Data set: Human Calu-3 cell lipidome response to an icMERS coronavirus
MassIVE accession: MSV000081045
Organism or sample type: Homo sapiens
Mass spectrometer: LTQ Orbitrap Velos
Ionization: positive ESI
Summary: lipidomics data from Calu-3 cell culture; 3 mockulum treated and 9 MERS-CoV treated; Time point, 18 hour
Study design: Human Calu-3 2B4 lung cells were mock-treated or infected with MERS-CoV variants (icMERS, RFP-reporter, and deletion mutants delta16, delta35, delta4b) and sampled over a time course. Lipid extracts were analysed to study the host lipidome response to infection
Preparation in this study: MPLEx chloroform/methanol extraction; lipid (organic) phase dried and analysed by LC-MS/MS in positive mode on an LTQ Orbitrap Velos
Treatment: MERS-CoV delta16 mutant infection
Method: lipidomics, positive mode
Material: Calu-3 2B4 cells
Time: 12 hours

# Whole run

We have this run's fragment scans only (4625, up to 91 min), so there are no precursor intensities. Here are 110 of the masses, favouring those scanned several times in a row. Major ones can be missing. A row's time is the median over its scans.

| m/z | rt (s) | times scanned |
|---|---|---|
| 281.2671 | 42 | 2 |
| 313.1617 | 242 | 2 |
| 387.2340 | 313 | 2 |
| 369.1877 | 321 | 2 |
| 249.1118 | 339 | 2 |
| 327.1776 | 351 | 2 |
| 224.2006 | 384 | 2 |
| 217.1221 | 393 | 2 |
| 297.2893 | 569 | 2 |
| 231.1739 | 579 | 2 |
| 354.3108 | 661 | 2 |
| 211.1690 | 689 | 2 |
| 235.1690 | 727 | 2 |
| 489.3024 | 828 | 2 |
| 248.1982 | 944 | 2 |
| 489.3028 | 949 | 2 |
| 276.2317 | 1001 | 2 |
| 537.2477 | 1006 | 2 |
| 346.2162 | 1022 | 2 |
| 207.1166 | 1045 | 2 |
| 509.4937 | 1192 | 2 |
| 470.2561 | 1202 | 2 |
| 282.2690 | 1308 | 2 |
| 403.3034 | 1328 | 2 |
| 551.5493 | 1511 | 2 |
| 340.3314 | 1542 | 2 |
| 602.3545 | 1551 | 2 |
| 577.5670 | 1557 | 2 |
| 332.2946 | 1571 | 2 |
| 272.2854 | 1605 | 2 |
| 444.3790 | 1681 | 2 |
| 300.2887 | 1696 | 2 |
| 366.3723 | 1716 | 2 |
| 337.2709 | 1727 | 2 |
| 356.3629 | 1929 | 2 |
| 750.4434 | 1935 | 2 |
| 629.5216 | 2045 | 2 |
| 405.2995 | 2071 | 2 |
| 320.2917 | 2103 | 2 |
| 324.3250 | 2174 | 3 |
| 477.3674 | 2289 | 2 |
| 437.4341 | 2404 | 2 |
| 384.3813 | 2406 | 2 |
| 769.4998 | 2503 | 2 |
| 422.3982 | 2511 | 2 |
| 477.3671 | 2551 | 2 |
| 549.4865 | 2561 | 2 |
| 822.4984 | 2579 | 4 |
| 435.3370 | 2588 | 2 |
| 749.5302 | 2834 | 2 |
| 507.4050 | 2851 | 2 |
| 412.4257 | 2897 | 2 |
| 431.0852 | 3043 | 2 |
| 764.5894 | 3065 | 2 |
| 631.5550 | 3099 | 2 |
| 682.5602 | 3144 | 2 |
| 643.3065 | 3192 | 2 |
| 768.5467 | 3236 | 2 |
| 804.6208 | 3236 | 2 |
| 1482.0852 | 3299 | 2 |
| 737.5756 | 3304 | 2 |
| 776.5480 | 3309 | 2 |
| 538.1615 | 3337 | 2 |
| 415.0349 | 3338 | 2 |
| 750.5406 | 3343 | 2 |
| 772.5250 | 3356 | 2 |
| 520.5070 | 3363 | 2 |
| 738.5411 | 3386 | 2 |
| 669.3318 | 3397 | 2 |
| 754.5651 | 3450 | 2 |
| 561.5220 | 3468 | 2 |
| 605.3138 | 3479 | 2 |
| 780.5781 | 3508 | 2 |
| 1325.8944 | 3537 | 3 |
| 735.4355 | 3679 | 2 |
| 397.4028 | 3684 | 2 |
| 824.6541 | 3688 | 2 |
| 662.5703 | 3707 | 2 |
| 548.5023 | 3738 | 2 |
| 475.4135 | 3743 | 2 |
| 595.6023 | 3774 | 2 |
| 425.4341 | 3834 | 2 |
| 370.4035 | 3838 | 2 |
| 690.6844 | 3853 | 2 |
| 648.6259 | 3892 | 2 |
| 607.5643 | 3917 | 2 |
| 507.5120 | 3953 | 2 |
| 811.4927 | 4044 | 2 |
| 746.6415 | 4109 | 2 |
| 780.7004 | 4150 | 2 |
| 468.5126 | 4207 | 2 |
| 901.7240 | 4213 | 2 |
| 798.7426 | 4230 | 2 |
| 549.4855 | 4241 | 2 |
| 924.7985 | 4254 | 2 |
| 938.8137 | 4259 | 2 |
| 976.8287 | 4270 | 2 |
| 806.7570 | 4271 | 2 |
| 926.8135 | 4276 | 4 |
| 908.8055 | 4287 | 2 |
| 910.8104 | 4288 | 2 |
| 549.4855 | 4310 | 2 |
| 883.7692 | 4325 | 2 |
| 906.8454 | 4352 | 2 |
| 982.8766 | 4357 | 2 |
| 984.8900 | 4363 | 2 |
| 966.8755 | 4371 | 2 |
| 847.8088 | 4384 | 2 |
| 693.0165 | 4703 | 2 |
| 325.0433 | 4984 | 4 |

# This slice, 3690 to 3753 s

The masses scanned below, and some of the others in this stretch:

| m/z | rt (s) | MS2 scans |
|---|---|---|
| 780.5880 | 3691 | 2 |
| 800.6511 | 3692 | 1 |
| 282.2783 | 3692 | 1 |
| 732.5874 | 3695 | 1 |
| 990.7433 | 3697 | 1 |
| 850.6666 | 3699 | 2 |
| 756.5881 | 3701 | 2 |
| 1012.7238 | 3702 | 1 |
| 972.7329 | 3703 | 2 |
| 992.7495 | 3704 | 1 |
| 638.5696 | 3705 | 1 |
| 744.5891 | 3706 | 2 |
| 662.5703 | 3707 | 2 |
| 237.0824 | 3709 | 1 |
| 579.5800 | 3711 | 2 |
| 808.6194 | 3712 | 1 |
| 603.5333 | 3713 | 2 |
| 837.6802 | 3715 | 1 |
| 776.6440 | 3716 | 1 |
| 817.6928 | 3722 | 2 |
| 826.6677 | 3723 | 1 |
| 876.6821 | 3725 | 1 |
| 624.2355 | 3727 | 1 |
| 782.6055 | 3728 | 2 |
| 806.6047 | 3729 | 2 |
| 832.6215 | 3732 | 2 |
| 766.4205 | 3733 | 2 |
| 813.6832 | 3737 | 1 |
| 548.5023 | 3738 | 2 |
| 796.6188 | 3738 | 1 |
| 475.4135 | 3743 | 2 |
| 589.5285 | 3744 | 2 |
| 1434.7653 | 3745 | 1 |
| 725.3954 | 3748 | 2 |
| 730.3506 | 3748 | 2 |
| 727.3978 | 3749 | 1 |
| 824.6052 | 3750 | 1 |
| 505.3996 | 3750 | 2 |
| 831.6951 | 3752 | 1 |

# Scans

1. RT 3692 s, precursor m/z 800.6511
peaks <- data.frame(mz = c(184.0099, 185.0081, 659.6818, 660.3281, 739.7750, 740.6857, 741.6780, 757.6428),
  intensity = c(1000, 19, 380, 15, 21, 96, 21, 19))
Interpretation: Tentative composition C46H91NO7P+. This scan alone may not settle the call. Much of the strong signal is not assigned to this ion.

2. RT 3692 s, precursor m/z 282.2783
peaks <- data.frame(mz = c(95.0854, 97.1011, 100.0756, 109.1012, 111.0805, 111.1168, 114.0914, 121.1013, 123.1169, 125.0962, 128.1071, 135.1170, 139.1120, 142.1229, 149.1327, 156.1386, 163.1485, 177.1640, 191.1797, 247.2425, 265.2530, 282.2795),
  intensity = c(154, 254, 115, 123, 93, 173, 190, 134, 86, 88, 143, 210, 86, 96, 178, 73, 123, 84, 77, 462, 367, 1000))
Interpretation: FA 18:1 amide, C18H35NO, [M+H]+ (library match). (fatty acid amide).
Assigned peaks: 282.2795 = precursor | 265.2530 = C18H33O+ (NH3 lost) | 247.2425 = C18H31+ (H2O + NH3 lost) | 156.1386 = C9H18NO+ | 149.1327 = C11H17+ | 142.1229 = C8H16NO+ | 139.1120 = C9H15O+ | 135.1170 = C10H15+ | 128.1071 = C7H14NO+ | 125.0962 = C8H13O+ | 123.1169 = C9H15+ | 121.1013 = C9H13+ | 114.0914 = C6H12NO+ | 111.1168 = C8H15+ | 111.0805 = C7H11O+ | 109.1012 = C8H13+ | 100.0756 = C5H10NO+ | 97.1011 = C7H13+ | 95.0854 = C7H11+

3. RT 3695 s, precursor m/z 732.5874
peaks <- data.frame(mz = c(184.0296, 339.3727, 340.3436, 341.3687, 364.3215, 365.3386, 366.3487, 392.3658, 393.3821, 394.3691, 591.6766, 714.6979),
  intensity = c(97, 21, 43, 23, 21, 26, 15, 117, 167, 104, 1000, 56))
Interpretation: Tentative composition C41H83NO7P+. This scan alone may not settle the call. Much of the strong signal is not assigned to this ion.

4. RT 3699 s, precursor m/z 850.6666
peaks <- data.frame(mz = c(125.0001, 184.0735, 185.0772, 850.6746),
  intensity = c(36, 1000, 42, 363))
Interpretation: Likely formula C50H92NO7P ([M+H]+, ion C50H93NO7P+).
Assigned peaks: 850.6746 = precursor | 184.0735 = C5H15NO4P+

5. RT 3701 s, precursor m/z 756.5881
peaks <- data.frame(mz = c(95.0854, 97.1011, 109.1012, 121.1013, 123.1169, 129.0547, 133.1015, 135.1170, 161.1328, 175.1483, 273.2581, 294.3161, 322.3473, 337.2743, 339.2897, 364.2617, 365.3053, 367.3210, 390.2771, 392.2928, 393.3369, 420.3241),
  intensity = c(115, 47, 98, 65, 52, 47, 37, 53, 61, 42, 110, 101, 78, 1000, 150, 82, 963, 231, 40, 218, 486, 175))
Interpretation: Ion formula C43H83NO7P+; adduct and structure open. Likely class: Glycerophospholipids.
Assigned peaks: 420.3241 = C22H47NO4P+ | 393.3369 = C25H45O3+ | 392.2928 = C20H43NO4P+ | 390.2771 = C20H41NO4P+ | 367.3210 = C23H43O3+ | 365.3053 = C23H41O3+ | 364.2617 = C18H39NO4P+ | 339.2897 = C21H39O3+ | 337.2743 = C21H37O3+ | 322.3473 = C22H44N+ | 294.3161 = C20H40N+ | 273.2581 = C20H33+ | 175.1483 = C13H19+ | 161.1328 = C12H17+ | 135.1170 = C10H15+ | 129.0547 = C6H9O3+ | 123.1169 = C9H15+ | 121.1013 = C9H13+ | 109.1012 = C8H13+ | 97.1011 = C7H13+ | 95.0854 = C7H11+

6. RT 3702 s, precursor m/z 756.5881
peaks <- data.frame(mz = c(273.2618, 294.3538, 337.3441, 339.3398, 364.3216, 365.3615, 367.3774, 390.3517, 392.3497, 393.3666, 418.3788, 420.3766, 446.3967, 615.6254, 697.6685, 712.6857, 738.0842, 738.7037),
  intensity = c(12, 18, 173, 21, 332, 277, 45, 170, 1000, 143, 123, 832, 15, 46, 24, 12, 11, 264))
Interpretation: Ion formula C43H83NO7P+; adduct and structure open. This scan alone may not settle the call.

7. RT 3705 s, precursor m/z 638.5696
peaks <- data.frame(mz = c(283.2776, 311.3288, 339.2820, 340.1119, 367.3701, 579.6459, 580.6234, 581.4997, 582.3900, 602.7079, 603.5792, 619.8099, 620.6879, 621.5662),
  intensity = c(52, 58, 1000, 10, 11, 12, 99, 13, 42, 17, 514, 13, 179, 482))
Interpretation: Ion formula C39H76NO5+; adduct and structure open. This scan alone may not settle the call. Much of the strong signal is not assigned to this ion.

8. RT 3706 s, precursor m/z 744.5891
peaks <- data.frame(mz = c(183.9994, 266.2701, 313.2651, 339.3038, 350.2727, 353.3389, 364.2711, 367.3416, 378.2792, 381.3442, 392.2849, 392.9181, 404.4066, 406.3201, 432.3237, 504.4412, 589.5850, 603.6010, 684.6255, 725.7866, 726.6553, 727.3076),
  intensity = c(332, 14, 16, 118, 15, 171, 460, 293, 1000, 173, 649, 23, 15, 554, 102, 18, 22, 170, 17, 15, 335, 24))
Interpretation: Tentative composition C42H83NO7P+.
Assigned peaks: 432.3237 = C23H47NO4P+ | 378.2792 = C26H36NO+ | 339.3038 = C25H39+

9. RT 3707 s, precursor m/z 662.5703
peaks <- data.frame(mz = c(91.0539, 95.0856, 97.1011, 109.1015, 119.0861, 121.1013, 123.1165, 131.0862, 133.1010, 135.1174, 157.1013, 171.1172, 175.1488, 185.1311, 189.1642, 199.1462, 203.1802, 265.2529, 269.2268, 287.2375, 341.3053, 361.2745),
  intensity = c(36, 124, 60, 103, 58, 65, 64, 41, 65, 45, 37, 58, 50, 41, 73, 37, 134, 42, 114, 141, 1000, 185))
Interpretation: Tentative: DG 18:0_20:4 (C41H72O5, [M+NH4]+). Double-bond positions are not determined.
Assigned peaks: 361.2745 = C23H37O3+ | 341.3053 = C21H41O3+ | 287.2375 = C20H31O+ | 269.2268 = C20H29+ | 203.1802 = C15H23+ | 189.1642 = C14H21+ | 175.1488 = C13H19+ | 171.1172 = C13H15+ | 157.1013 = C12H13+ | 135.1174 = C10H15+ | 133.1010 = C10H13+ | 131.0862 = C10H11+ | 123.1165 = C9H15+ | 121.1013 = C9H13+ | 119.0861 = C9H11+ | 109.1015 = C8H13+ | 97.1011 = C7H13+ | 95.0856 = C7H11+ | 91.0539 = C7H7+

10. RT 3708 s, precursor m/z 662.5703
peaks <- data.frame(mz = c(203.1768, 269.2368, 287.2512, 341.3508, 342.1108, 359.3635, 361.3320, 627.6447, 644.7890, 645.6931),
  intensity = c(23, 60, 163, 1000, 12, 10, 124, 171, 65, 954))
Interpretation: Tentative composition C41H76NO5+. This scan alone may not settle the call. Much of the strong signal is not assigned to this ion.

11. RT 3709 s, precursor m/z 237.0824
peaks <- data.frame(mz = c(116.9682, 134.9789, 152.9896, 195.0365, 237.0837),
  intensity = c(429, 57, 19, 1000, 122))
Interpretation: Likely inorganic or metal-containing ion.

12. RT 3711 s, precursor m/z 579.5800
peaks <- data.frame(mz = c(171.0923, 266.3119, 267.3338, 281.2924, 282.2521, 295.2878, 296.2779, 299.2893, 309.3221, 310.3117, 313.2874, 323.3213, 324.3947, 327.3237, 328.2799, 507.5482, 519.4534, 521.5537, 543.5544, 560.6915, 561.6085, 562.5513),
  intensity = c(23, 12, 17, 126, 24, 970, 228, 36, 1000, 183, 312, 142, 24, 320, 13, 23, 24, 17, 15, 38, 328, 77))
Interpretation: Ion formula C37H75N2O2+; adduct and structure open. This scan alone may not settle the call.

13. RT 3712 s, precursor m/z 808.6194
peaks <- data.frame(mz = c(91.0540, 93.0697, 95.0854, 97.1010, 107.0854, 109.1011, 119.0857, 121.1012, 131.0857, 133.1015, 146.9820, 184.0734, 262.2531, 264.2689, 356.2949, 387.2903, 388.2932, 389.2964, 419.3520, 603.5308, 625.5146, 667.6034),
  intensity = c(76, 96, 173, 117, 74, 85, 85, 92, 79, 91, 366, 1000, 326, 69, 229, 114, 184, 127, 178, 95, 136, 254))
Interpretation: Tentative composition C47H87NO7P+. Likely class: Glycerophospholipids.
Assigned peaks: 667.6034 = C45H79O3+ | 419.3520 = C27H47O3+ | 387.2903 = C25H39O3+ | 356.2949 = C24H38NO+ | 264.2689 = C18H34N+ | 262.2531 = C18H32N+ | 184.0734 = C5H15NO4P+ | 133.1015 = C10H13+ | 131.0857 = C10H11+ | 121.1012 = C9H13+ | 119.0857 = C9H11+ | 109.1011 = C8H13+ | 107.0854 = C8H11+ | 97.1010 = C7H13+ | 95.0854 = C7H11+ | 93.0697 = C7H9+ | 91.0540 = C7H7+

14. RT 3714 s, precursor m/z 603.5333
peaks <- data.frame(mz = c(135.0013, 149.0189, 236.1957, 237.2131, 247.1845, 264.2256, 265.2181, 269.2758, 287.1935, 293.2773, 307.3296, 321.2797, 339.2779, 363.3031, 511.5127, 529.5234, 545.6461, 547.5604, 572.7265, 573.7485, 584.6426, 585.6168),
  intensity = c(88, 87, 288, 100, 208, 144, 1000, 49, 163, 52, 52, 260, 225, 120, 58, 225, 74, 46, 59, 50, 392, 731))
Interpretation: Ion formula C39H71O4+; adduct and structure open. This scan alone may not settle the call.

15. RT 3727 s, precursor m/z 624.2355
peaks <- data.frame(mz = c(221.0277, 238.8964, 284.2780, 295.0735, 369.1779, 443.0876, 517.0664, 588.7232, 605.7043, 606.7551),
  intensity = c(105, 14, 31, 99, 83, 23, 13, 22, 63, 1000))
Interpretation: Likely siloxane background ion. This scan alone may not settle the call.

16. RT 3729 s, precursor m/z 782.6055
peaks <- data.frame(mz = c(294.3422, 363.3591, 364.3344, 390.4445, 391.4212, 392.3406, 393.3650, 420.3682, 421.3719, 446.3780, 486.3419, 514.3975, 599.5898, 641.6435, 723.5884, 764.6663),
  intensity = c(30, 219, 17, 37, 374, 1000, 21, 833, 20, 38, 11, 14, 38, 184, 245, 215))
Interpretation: Ion formula C45H85NO7P+; adduct and structure open. This scan alone may not settle the call.

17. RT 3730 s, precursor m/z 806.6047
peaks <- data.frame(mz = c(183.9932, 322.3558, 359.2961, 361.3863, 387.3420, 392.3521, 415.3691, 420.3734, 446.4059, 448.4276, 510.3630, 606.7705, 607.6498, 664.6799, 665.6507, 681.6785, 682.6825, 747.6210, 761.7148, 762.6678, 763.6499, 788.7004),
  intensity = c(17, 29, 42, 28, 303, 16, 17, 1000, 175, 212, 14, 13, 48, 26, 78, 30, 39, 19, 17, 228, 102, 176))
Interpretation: Tentative composition C47H85NO7P+. Likely class: Glycerophospholipids. This scan alone may not settle the call.
Assigned peaks: 359.2961 = C24H39O2+

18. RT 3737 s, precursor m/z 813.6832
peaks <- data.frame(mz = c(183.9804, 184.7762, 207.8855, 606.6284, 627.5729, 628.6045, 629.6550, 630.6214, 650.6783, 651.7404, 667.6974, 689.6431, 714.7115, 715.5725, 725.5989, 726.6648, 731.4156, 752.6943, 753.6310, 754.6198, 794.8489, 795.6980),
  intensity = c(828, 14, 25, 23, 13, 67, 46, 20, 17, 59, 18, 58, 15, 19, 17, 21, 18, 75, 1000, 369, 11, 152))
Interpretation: Tentative composition C47H94N2O6P+. Another ion of the same compound would help confirm this.

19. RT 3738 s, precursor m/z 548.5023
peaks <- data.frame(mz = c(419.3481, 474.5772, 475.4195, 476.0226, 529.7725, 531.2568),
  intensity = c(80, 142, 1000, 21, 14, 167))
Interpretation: Ion formula C35H66NO3+; adduct and structure open. This scan alone may not settle the call. Much of the strong signal is not assigned to this ion.

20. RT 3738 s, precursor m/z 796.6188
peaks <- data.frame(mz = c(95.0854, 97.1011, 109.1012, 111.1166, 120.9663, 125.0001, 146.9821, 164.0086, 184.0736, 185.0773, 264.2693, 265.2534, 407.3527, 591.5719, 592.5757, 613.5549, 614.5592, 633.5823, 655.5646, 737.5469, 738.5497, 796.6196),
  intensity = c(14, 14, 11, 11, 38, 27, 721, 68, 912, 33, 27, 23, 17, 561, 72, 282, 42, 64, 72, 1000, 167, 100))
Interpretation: Tentative composition C44H88NNaO7P+. Likely class: Glycerophospholipids.
Assigned peaks: 796.6196 = precursor | 737.5469 = C41H79NaO7P+ (C3H9N lost) | 591.5719 = C39H75O3+ | 164.0086 = C2H8NNaO4P+ | 146.9821 = C2H5NaO4P+

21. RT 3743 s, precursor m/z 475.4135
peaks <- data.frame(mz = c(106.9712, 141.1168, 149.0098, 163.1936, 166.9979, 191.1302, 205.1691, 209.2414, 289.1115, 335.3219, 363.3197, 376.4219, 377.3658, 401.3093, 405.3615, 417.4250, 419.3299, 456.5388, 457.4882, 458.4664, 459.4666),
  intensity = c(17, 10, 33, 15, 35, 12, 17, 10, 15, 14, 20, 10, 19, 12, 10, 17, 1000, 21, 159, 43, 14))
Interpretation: Tentative composition C31H55O3+. This scan alone may not settle the call. Much of the strong signal is not assigned to this ion.

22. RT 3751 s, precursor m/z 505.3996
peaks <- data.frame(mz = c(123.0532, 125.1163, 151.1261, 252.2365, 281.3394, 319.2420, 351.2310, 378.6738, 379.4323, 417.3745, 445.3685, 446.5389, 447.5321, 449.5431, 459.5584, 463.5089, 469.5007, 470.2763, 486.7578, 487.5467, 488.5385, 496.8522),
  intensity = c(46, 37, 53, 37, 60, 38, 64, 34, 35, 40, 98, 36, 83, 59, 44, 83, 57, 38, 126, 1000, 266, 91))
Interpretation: Tentative composition C30H53N2O4+. This scan alone may not settle the call.

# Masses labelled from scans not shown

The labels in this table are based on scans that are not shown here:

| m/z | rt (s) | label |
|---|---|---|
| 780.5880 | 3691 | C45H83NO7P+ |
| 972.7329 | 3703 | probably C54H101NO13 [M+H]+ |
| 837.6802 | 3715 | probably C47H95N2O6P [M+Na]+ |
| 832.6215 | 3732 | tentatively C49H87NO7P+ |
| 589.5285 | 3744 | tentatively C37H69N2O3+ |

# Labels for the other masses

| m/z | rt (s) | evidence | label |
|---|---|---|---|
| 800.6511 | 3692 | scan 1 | tentatively C46H91NO7P+ (the spectrum may be mixed) |
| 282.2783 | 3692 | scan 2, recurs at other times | putatively FA 18:1 amide, C18H35NO [M+H]+, usually a lab contaminant (perhaps background, or a peak's tail) |
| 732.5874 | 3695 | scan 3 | tentatively C41H83NO7P+ (the spectrum may be mixed) |
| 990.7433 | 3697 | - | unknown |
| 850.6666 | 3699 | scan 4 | probably C50H92NO7P [M+H]+ |
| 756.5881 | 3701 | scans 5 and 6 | C43H83NO7P+ |
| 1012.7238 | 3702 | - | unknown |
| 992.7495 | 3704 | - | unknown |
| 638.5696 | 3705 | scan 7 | probably C39H76NO5+ (the spectrum may be mixed) |
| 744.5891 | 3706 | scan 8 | tentatively C42H83NO7P+ |
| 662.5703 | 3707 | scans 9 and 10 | tentatively DG 18:0_20:4 or an isomer, C41H72O5 [M+NH4]+ |
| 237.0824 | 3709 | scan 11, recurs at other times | probably an inorganic or metal-containing ion (perhaps background, or a peak's tail) |
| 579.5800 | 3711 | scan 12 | probably C37H75N2O2+ |
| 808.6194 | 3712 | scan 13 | tentatively C47H87NO7P+ |
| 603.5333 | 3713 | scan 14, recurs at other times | probably C39H71O4+ (perhaps background, or a peak's tail) |
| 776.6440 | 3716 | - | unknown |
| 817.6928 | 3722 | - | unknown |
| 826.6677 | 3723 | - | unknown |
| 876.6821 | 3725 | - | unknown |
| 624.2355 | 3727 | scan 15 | probably a siloxane background ion |
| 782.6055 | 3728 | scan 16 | probably C45H85NO7P+ |
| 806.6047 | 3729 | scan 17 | tentatively C47H85NO7P+ |
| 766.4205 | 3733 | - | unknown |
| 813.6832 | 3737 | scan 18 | tentatively C47H94N2O6P+ |
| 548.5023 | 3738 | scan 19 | probably C35H66NO3+ (the spectrum may be mixed) |
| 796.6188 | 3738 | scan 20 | tentatively C44H88NNaO7P+ |
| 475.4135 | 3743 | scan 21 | tentatively C31H55O3+ (the spectrum may be mixed) |
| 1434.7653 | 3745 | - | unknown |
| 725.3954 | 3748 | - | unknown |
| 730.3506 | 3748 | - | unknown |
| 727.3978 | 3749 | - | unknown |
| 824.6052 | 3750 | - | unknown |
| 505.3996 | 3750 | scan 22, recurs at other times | tentatively C30H53N2O4+ (perhaps background, or a peak's tail) |
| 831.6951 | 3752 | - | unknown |